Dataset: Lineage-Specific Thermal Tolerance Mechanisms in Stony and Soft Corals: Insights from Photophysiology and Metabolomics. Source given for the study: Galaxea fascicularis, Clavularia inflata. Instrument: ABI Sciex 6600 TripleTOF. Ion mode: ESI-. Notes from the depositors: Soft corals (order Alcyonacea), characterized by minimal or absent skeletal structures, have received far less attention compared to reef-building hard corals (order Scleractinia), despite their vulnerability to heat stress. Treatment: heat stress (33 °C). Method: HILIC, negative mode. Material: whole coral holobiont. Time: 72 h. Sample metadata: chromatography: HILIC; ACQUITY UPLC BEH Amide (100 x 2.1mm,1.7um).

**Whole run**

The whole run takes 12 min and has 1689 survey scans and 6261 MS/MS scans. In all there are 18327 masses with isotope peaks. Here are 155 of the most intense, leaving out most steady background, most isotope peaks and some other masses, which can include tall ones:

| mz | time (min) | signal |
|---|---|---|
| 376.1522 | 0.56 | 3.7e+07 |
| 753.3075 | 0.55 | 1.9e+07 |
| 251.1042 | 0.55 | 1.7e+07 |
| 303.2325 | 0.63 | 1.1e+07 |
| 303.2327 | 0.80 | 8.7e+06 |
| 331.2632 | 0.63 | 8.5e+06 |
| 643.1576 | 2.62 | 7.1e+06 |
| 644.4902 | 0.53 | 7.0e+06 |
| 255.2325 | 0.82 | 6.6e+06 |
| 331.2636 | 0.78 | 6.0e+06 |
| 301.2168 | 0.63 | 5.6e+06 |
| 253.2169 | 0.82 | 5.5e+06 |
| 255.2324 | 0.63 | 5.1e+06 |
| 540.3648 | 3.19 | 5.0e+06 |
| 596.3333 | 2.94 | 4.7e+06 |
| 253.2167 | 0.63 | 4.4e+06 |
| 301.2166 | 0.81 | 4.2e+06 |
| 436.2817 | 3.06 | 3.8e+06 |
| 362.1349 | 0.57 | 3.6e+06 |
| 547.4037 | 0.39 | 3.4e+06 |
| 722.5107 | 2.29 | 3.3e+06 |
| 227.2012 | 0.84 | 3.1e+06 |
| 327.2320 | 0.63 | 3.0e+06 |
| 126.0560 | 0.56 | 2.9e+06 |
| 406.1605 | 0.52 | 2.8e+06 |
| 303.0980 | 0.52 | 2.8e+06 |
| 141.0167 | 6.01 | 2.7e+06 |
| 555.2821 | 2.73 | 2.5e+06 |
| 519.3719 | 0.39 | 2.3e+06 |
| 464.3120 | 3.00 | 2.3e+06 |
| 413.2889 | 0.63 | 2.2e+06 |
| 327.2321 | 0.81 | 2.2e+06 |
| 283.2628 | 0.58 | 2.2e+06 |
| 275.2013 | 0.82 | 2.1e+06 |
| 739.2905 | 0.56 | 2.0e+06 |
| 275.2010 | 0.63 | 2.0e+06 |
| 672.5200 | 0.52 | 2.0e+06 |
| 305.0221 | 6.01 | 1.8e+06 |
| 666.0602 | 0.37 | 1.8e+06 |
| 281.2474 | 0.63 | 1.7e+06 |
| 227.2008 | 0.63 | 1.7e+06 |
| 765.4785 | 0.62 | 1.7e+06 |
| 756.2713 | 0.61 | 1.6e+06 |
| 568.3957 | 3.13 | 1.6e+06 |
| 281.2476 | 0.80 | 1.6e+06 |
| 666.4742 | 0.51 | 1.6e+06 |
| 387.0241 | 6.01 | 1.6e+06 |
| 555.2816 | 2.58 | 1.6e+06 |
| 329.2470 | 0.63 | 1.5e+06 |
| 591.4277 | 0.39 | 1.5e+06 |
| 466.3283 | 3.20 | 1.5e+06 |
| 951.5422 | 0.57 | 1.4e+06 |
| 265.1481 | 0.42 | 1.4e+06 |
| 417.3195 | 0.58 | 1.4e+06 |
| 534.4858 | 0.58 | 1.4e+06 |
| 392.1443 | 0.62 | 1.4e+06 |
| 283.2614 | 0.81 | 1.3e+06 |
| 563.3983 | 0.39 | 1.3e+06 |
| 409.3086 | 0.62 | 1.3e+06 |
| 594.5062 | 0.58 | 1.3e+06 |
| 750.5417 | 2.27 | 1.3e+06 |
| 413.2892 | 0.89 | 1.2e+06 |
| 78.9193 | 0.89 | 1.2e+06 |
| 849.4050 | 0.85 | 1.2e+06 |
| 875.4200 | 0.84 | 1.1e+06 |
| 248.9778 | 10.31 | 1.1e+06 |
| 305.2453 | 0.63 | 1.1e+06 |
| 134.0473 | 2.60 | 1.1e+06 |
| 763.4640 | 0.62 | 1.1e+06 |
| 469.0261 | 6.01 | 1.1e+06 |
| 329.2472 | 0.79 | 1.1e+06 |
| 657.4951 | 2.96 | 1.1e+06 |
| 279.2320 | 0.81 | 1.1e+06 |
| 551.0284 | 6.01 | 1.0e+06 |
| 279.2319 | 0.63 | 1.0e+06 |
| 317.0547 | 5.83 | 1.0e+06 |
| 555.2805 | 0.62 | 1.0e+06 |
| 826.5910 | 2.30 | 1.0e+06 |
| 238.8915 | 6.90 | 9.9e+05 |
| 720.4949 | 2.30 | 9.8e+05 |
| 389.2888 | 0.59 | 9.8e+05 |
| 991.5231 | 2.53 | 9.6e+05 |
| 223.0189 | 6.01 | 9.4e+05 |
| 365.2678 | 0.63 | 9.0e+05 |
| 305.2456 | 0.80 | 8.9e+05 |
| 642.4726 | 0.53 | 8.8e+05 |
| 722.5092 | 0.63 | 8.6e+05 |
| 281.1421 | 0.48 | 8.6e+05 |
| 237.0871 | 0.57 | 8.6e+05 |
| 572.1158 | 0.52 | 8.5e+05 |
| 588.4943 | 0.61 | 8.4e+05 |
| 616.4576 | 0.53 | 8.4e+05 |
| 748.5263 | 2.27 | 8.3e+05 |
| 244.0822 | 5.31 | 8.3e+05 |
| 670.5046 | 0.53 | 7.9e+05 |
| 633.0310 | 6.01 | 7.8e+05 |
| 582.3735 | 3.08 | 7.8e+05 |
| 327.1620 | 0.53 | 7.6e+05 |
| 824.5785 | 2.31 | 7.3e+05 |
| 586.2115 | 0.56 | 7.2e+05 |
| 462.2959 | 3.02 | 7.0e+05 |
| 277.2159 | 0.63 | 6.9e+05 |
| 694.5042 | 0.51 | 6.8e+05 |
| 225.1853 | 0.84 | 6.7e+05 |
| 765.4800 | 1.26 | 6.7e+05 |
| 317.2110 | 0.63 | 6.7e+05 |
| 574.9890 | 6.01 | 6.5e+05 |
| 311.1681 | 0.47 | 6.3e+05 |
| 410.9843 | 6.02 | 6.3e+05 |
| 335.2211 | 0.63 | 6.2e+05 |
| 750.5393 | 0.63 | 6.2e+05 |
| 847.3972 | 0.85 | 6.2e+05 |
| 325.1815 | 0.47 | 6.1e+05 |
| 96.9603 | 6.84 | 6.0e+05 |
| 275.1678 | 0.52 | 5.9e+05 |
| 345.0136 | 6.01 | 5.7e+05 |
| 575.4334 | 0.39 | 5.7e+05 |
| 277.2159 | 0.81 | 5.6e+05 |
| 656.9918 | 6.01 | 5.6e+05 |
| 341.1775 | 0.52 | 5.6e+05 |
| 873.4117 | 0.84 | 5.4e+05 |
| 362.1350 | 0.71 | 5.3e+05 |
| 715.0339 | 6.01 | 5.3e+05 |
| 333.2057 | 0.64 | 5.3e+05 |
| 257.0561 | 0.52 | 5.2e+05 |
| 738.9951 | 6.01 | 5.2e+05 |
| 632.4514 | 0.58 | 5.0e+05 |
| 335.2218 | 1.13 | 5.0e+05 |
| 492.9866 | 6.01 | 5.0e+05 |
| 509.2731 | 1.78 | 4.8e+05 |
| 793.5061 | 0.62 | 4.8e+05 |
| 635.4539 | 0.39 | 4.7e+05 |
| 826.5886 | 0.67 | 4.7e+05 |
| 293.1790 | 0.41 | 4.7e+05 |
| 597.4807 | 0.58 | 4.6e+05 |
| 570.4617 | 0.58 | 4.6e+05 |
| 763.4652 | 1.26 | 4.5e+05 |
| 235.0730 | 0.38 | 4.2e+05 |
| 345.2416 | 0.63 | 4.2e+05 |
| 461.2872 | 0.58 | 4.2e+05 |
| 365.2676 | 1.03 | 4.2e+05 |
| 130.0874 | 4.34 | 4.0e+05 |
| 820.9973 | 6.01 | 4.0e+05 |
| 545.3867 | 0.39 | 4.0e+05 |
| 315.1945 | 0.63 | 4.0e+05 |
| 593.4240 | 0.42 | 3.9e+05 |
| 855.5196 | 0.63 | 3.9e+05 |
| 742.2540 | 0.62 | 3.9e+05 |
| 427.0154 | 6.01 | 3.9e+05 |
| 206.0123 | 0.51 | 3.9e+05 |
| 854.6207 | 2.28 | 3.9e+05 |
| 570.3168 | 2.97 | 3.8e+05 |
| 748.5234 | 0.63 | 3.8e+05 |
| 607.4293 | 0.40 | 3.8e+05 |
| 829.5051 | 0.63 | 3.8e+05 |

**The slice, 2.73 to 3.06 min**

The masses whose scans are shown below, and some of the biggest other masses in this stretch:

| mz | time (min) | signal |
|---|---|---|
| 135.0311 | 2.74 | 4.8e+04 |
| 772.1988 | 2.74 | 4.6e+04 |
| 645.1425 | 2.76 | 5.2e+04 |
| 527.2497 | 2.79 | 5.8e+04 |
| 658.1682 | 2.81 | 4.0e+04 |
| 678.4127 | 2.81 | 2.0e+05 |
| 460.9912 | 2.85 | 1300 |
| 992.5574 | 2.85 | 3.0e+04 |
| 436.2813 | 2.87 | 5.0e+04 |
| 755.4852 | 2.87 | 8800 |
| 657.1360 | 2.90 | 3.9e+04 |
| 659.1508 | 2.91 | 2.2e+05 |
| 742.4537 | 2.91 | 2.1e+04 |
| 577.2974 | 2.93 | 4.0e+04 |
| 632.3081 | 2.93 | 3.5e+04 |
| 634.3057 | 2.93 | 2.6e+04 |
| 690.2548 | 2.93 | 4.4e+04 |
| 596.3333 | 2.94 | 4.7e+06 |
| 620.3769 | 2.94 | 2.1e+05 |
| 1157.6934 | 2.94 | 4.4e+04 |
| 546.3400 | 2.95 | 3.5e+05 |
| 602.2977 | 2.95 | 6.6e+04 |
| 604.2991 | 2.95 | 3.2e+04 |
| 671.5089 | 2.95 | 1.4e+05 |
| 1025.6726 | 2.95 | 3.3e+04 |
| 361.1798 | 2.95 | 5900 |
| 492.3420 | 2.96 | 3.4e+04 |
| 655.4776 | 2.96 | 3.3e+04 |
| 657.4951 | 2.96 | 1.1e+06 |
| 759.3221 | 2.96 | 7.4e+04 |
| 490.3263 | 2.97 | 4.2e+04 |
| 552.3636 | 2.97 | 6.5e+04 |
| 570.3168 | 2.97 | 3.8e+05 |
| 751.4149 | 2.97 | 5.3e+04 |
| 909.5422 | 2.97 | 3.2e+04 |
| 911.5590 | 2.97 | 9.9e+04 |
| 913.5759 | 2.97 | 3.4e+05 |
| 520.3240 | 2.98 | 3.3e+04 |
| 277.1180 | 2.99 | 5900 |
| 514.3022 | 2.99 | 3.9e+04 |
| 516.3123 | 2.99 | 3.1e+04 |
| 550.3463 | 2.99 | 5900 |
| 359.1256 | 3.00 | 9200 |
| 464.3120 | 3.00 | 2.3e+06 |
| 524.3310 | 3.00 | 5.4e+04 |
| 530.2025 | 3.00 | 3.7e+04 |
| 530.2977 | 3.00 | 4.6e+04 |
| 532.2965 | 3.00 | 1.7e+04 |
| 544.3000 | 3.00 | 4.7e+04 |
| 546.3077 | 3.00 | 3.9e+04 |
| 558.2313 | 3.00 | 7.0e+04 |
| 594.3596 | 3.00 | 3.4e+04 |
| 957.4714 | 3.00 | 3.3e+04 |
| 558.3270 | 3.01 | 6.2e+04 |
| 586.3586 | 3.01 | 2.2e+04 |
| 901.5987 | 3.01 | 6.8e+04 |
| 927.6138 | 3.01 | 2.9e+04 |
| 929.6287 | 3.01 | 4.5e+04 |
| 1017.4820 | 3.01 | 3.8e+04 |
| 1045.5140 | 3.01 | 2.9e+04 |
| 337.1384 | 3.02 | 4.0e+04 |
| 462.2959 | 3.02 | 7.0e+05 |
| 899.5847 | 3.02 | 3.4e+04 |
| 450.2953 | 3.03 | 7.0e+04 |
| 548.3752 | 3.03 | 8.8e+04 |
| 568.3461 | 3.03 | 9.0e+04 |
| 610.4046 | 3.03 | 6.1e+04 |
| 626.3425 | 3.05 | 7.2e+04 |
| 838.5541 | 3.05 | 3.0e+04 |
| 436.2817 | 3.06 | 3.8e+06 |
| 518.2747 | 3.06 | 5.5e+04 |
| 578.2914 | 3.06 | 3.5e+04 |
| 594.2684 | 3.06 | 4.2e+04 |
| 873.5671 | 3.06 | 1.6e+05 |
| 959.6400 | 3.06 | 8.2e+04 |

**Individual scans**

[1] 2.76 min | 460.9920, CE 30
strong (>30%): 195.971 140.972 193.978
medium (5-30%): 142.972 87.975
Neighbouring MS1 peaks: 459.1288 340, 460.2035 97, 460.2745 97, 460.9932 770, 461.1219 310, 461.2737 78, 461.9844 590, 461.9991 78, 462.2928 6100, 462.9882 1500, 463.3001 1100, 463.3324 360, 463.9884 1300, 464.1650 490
Likely inorganic or metal-containing ion. Confidence 0.80.

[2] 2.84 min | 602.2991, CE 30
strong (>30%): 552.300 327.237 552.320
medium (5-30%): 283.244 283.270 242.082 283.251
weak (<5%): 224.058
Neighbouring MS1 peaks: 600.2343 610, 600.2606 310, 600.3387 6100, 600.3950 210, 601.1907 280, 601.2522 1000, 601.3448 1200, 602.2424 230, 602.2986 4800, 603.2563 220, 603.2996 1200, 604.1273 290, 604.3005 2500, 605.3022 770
Best ion formula, uncertain: C30H50ClNO7P-. A better scan would help confirm this.

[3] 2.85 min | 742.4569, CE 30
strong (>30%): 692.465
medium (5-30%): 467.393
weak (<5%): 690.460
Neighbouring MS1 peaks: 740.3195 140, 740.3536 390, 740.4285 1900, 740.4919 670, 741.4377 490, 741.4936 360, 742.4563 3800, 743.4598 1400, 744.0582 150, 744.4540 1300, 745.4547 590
Best ion formula, uncertain: C40H70ClNO7P-. A better scan would help confirm this.

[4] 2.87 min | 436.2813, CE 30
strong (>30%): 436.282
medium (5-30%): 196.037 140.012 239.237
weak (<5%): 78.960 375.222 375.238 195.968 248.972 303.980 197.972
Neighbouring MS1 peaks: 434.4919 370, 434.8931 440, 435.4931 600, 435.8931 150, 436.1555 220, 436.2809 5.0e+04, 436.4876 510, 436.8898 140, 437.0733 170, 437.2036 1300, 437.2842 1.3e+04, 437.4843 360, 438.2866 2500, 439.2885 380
Ion formula C21H43NO6P-; adduct and structure open. Confidence 1.00. Class: Glycerophospholipids.
Annotated peaks:
m/z 78.960 O3P-
m/z 140.012 C2H7NO4P-
m/z 196.037 C5H11NO5P-
m/z 239.237 C16H31O-
m/z 436.282 precursor

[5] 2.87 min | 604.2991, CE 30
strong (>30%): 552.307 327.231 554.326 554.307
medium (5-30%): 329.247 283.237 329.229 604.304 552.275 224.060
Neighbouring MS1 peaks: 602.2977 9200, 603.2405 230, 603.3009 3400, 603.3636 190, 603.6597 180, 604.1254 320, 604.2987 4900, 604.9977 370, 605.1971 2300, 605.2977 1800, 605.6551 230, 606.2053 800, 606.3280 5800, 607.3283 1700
A weak lead: LPC 22:6, C30H50NO7P, [M+Cl]-. What was isolated is the M+2 isotope of that ion. Confidence 0.51.

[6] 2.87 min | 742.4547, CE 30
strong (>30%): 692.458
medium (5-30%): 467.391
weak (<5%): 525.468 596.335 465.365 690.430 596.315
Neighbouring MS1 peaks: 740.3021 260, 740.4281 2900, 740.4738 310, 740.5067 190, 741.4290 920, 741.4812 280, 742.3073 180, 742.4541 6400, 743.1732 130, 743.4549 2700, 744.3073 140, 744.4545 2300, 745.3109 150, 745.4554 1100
Best ion formula, uncertain: C40H70ClNO7P-.

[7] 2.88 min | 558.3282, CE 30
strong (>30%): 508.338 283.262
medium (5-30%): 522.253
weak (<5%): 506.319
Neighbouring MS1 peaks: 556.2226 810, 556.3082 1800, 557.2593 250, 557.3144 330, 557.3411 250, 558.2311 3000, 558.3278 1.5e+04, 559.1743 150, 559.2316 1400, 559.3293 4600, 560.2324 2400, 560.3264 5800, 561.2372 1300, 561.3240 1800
A weak lead: LPC 18:0, C26H54NO7P, [M+Cl]-. Confidence 0.66.
Annotated peaks:
m/z 283.262 C18H35O2-

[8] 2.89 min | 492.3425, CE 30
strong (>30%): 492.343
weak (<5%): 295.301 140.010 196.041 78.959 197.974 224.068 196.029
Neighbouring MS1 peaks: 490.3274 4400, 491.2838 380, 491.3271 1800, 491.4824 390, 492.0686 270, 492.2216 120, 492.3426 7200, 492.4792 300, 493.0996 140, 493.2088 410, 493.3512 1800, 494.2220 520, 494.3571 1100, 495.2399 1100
A weak lead: LPE O-20:1, C25H52NO6P, [M-H]-. Confidence 0.51.
Annotated peaks:
m/z 78.959 O3P-
m/z 196.029 C9H9O3P-•
m/z 224.068 C7H15NO5P-
m/z 295.301 C20H39O-
m/z 492.343 precursor

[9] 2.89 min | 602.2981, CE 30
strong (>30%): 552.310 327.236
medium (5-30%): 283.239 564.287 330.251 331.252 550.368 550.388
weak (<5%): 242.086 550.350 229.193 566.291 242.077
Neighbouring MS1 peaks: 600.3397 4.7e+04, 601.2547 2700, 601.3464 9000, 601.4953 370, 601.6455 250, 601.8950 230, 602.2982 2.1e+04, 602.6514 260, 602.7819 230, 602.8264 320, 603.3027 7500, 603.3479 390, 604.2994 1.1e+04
Ion formula C30H50ClNO7P-; adduct and structure open. A better scan would help confirm this.

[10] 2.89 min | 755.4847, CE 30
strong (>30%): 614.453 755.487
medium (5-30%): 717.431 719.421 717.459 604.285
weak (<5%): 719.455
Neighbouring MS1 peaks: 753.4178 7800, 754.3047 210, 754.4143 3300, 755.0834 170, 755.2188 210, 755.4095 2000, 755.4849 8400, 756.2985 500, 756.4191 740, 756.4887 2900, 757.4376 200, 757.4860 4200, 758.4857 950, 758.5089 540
Ranked ion formulas (unconfirmed): C42H72ClO9- 0.12. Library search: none.

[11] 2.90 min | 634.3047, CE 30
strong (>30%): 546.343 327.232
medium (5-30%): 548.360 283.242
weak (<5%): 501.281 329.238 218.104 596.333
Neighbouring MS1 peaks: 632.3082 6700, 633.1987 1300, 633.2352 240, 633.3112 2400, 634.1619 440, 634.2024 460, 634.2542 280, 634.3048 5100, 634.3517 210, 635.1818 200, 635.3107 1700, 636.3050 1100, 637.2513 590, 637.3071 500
Ranked ion formulas (unconfirmed): C33H50NO7P2- 0.71. Top candidate: [M-H]- of C33H51NO7P2. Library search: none.

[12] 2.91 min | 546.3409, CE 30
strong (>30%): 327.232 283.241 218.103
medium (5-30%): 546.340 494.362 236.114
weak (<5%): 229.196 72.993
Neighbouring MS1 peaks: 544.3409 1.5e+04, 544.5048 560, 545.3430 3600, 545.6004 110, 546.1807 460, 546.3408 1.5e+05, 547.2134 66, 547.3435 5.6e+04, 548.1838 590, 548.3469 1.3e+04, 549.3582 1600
Ranked ion formulas (unconfirmed): C31H48NO7- 0.82. Top candidate: [M-H]- of C31H49NO7. Assuming C31H48NO7-: fragments: 327.232 C22H31O2-, 283.241 C21H31-, 236.114 C9H18NO6-, 218.103 C9H16NO5-. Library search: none.

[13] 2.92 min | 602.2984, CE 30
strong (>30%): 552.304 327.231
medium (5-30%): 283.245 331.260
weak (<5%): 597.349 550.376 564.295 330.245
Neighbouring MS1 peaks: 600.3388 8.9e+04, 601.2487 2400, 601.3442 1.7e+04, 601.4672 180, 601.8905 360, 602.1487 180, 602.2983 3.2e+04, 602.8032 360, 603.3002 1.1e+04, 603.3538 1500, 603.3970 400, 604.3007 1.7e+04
Ion formula C30H50ClNO7P-; adduct and structure open. A better scan would help confirm this.

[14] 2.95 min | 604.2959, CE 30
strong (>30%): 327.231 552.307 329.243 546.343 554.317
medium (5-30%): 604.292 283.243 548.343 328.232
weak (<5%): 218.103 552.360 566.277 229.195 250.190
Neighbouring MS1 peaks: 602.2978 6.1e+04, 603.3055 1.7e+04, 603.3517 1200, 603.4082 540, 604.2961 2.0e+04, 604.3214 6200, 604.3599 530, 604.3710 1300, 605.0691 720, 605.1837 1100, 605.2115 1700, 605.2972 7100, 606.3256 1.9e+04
Best ion formula, uncertain: C30H50ClNO7P-. What was isolated is the M+2 isotope of that ion. Confidence 0.64.

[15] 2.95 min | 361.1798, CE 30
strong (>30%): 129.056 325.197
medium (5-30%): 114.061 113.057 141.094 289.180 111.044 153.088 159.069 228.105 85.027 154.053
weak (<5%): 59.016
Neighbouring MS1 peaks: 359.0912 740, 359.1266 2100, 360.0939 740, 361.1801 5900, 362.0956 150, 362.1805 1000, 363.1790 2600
Best ion formula, uncertain: C18H30ClO5-. This ion alone may not settle the call. Some main peaks are unassigned, so the spectrum may be mixed.

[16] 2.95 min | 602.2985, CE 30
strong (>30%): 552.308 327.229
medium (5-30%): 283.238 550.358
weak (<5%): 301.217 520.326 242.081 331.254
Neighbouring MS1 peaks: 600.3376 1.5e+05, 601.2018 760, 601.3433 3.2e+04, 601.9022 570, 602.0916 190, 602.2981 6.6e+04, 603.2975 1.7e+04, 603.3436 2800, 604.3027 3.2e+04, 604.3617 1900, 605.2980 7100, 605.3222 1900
A weak lead: LPC 22:6, C30H50NO7P, [M+Cl]-. Confidence 0.56.
Annotated peaks:
m/z 327.229 C15H36O5P-

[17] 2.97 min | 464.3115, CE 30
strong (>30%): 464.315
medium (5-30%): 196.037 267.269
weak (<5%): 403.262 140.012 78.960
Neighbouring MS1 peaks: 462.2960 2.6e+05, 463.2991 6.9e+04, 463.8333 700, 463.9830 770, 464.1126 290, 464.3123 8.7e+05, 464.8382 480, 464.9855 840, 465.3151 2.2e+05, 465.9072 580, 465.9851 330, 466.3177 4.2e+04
Ion formula C23H47NO6P-; adduct and structure open. Confidence 1.00. Class: Glycerophospholipids.
Annotated peaks:
m/z 78.960 O3P-
m/z 140.012 C2H7NO4P-
m/z 196.037 C5H11NO5P-
m/z 267.269 C18H35O-
m/z 403.262 C21H40O5P-
m/z 464.315 precursor

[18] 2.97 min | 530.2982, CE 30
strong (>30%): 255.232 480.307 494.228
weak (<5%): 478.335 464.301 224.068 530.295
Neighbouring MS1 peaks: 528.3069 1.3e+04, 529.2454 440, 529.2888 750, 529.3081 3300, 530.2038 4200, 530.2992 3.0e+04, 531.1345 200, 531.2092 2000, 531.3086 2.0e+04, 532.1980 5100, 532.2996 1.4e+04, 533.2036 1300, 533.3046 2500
Probably LPC 16:0, C24H50NO7P, as [M+Cl]-. Confidence 0.79.
Annotated peaks:
m/z 255.232 C16H31O2-
m/z 530.295 precursor

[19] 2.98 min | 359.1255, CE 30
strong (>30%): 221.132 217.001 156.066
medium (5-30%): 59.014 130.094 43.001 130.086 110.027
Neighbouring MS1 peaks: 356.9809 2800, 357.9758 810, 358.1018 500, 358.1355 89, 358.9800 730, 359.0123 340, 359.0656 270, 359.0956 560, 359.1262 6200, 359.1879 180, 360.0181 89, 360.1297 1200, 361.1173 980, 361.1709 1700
Small ions: 59.014 C2H3O2-. Ranked ion formulas (unconfirmed): C18H19N2O6- 0.15. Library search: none.

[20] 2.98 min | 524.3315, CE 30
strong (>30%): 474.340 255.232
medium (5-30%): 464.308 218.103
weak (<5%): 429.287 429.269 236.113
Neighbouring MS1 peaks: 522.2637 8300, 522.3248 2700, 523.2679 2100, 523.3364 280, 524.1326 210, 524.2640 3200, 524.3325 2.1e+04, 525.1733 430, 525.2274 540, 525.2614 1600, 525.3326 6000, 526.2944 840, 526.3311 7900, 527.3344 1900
Comes out with scan 17, and together they fit one molecule, C23H48NO6P, as [M-H]- there and [M+CH3COO]- here. That would make the ion C25H51NO8P-.

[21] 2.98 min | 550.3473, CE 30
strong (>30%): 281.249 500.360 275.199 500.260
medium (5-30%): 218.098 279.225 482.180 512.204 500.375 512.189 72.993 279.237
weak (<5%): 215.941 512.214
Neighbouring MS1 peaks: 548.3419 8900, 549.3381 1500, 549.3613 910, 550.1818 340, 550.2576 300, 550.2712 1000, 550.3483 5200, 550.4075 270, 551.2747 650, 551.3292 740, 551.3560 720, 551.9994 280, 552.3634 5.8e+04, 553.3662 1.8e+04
Best ion formula, uncertain: C27H53NO8P-. This ion alone may not settle the call.

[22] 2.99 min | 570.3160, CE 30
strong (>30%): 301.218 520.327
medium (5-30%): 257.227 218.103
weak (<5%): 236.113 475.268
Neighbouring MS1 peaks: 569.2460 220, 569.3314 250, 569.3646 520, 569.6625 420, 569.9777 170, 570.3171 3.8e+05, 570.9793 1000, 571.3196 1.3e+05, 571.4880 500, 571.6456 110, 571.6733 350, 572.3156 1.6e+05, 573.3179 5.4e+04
Ranked ion formulas (unconfirmed): C29H49NO8P- 0.44. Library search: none.

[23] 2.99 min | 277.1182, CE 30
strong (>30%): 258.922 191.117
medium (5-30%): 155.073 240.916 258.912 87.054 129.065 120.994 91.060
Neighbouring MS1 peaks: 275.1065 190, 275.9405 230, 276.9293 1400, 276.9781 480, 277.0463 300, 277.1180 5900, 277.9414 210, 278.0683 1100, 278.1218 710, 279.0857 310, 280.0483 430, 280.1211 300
Best ion formula, uncertain: C14H17N2O4-. This ion alone may not settle the call. Some main peaks are unassigned, so the spectrum may be mixed.

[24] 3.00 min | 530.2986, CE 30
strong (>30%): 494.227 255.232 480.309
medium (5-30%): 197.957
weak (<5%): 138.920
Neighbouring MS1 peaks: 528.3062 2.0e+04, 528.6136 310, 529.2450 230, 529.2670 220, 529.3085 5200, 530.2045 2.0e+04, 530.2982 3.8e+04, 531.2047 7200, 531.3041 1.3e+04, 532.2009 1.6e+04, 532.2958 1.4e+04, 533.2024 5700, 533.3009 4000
Ion formula C24H50ClNO7P-; adduct and structure open. Confidence 0.94. Class: Glycerophospholipids.
Annotated peaks:
m/z 255.232 C16H31O2-

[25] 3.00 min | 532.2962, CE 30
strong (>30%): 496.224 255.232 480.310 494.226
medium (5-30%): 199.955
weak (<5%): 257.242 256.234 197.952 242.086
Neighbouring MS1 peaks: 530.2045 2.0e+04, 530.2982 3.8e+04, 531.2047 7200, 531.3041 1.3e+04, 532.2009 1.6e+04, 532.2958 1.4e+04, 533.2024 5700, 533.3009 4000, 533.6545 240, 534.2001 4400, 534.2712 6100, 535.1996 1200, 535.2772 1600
Best ion formula, uncertain: C24H50ClNO7P-. What was isolated is the M+2 isotope of that ion. The spectrum may be mixed.

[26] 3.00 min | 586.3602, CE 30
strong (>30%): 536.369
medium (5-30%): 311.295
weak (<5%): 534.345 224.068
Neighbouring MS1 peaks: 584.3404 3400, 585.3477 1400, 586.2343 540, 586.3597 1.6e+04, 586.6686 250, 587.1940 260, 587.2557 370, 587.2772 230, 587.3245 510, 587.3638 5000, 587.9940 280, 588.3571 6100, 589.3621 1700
Probably LPC 20:0, C28H58NO7P, as [M+Cl]-. Confidence 0.72.
Annotated peaks:
m/z 311.295 C20H39O2-

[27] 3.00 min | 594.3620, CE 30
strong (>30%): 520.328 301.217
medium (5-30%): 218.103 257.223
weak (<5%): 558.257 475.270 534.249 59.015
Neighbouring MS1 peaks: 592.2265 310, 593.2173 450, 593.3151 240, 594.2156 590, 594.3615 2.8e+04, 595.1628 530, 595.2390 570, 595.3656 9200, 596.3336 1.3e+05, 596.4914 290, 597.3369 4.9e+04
Ranked ion formulas (unconfirmed): C32H52NO9- 0.73. Top candidate: [M-H]- of C32H53NO9. Assuming C32H52NO9-: assigned product ions: 520.328 C29H46NO7-, 475.270 C27H39O7-, 301.217 C20H29O2-, 218.103 C9H16NO5-. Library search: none.

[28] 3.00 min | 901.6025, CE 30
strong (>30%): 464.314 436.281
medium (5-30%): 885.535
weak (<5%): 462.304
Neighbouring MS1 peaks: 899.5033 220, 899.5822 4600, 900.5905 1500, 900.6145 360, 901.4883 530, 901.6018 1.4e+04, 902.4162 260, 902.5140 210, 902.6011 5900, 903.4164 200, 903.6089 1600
Ion formula C44H91N2O12P2-; adduct and structure open. Confidence 0.95. Class: Glycerophospholipids. This ion alone may not settle the call.
Annotated peaks:
m/z 436.281 C21H43NO6P-

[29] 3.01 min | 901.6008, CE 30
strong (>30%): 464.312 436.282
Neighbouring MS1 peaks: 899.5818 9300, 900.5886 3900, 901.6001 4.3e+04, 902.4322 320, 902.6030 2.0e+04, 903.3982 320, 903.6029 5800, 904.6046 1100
Ion formula C44H91N2O12P2-; adduct and structure open. Confidence 0.91. Class: Glycerophospholipids. This ion alone may not settle the call.
Annotated peaks:
m/z 436.282 C21H43NO6P-
m/z 464.312 C23H47NO6P-

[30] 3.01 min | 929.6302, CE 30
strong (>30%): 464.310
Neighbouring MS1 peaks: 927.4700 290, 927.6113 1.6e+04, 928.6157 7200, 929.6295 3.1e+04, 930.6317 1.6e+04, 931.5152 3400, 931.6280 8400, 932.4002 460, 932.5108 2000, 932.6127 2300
Appears at about the same time as scan 17, and the two masses fit one molecule, C23H48NO6P, as [M-H]- there and [2M-H]- here. So this ion is probably C46H95N2O12P2-.

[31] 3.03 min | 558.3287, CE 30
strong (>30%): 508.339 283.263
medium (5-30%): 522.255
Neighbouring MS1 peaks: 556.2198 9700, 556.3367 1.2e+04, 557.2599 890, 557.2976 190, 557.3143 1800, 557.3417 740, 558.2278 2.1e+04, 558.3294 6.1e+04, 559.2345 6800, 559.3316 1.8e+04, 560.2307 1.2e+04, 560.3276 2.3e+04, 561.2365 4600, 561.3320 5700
A weak lead: LPC 18:0, C26H54NO7P, [M+Cl]-. Confidence 0.66.
Annotated peaks:
m/z 283.263 C18H35O2-

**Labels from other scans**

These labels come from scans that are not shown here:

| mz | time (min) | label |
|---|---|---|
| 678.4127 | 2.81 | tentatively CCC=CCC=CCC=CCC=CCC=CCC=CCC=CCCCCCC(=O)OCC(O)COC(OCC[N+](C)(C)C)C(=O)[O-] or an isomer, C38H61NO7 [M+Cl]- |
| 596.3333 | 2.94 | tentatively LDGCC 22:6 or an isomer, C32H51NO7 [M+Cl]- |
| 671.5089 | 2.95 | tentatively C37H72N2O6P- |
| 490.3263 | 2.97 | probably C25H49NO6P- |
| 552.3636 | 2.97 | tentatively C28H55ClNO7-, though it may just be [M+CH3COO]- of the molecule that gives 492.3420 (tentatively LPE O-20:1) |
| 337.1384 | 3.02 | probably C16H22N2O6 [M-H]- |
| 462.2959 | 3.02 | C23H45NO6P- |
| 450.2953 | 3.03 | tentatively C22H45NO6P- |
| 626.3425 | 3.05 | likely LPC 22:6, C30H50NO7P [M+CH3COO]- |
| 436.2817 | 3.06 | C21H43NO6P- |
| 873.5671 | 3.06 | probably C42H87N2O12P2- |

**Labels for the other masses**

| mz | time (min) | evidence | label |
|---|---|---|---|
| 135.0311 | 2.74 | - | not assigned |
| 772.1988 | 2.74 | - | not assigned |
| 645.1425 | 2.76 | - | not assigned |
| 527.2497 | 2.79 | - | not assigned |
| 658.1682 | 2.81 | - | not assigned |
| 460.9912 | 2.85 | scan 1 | probably an inorganic or metal-containing ion |
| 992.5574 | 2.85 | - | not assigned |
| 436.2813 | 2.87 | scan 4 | C21H43NO6P- |
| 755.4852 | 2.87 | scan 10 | not assigned |
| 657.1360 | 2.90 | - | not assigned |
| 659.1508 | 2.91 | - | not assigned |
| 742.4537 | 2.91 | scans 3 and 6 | tentatively C40H70ClNO7P- |
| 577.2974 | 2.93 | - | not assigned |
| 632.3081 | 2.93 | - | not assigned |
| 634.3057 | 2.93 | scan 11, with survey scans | probably an isotope peak of 632.3081 |
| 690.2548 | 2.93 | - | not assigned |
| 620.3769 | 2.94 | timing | probably [M+CH3COO]- of the molecule that gives 596.3333 (tentatively LDGCC 22:6 or an isomer) |
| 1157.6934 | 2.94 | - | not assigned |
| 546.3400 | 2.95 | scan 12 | not assigned |
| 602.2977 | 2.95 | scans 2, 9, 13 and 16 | tentatively LPC 22:6, C30H50NO7P [M+Cl]- |
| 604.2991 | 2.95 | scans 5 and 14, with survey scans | probably an isotope peak of 602.2977 |
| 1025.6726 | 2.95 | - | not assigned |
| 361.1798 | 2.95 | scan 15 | tentatively C18H30ClO5- (the spectrum may be mixed) |
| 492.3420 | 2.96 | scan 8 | tentatively LPE O-20:1, C25H52NO6P [M-H]- |
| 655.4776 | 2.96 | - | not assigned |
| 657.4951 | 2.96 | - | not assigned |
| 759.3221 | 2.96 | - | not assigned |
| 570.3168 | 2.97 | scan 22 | not assigned |
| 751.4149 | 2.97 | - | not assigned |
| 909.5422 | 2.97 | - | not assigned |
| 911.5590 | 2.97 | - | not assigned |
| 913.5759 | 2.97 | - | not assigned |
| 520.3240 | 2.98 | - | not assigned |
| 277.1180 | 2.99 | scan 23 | tentatively C14H17N2O4- (the spectrum may be mixed) |
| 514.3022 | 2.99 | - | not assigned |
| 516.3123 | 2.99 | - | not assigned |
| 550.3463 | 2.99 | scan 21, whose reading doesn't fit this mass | not assigned |
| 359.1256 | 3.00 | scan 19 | not assigned |
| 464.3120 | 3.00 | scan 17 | C23H47NO6P-, which with 524.3310 and 929.6287 fits [M-H]- of C23H48NO6P |
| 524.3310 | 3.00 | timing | probably [M+CH3COO]- of the molecule that gives 464.3120 (C23H48NO6P) |
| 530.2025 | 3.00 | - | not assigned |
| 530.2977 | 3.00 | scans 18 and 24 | likely LPC 16:0, C24H50NO7P [M+Cl]- |
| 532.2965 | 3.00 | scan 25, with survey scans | probably an isotope peak of 530.2977 |
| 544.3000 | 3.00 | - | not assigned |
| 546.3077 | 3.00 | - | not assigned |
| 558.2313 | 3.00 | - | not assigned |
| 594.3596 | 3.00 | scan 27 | not assigned |
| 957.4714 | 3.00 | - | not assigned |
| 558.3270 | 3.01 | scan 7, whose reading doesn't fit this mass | not assigned |
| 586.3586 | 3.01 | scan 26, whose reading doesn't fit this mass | not assigned |
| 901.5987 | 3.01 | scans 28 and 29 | probably C44H91N2O12P2- |
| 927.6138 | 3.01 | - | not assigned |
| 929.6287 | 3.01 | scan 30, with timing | probably [2M-H]- of the molecule that gives 464.3120 (C23H48NO6P) |
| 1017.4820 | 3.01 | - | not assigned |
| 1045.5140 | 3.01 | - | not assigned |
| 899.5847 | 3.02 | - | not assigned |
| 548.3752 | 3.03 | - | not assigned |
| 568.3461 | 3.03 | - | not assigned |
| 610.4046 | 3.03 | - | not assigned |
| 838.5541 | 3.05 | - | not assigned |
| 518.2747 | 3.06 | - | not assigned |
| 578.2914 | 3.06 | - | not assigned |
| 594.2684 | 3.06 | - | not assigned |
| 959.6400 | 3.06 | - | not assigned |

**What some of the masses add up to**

- At 2.94 min, 2 masses probably come from one molecule, tentatively LDGCC 22:6 or an isomer (C32H51NO7): 596.3333 [M+Cl]- and 620.3769 [M+CH3COO]-.
- At 3.00 min, 3 masses probably come from one molecule, C23H48NO6P: 464.3120 [M-H]-, 524.3310 [M+CH3COO]- and 929.6287 [2M-H]-.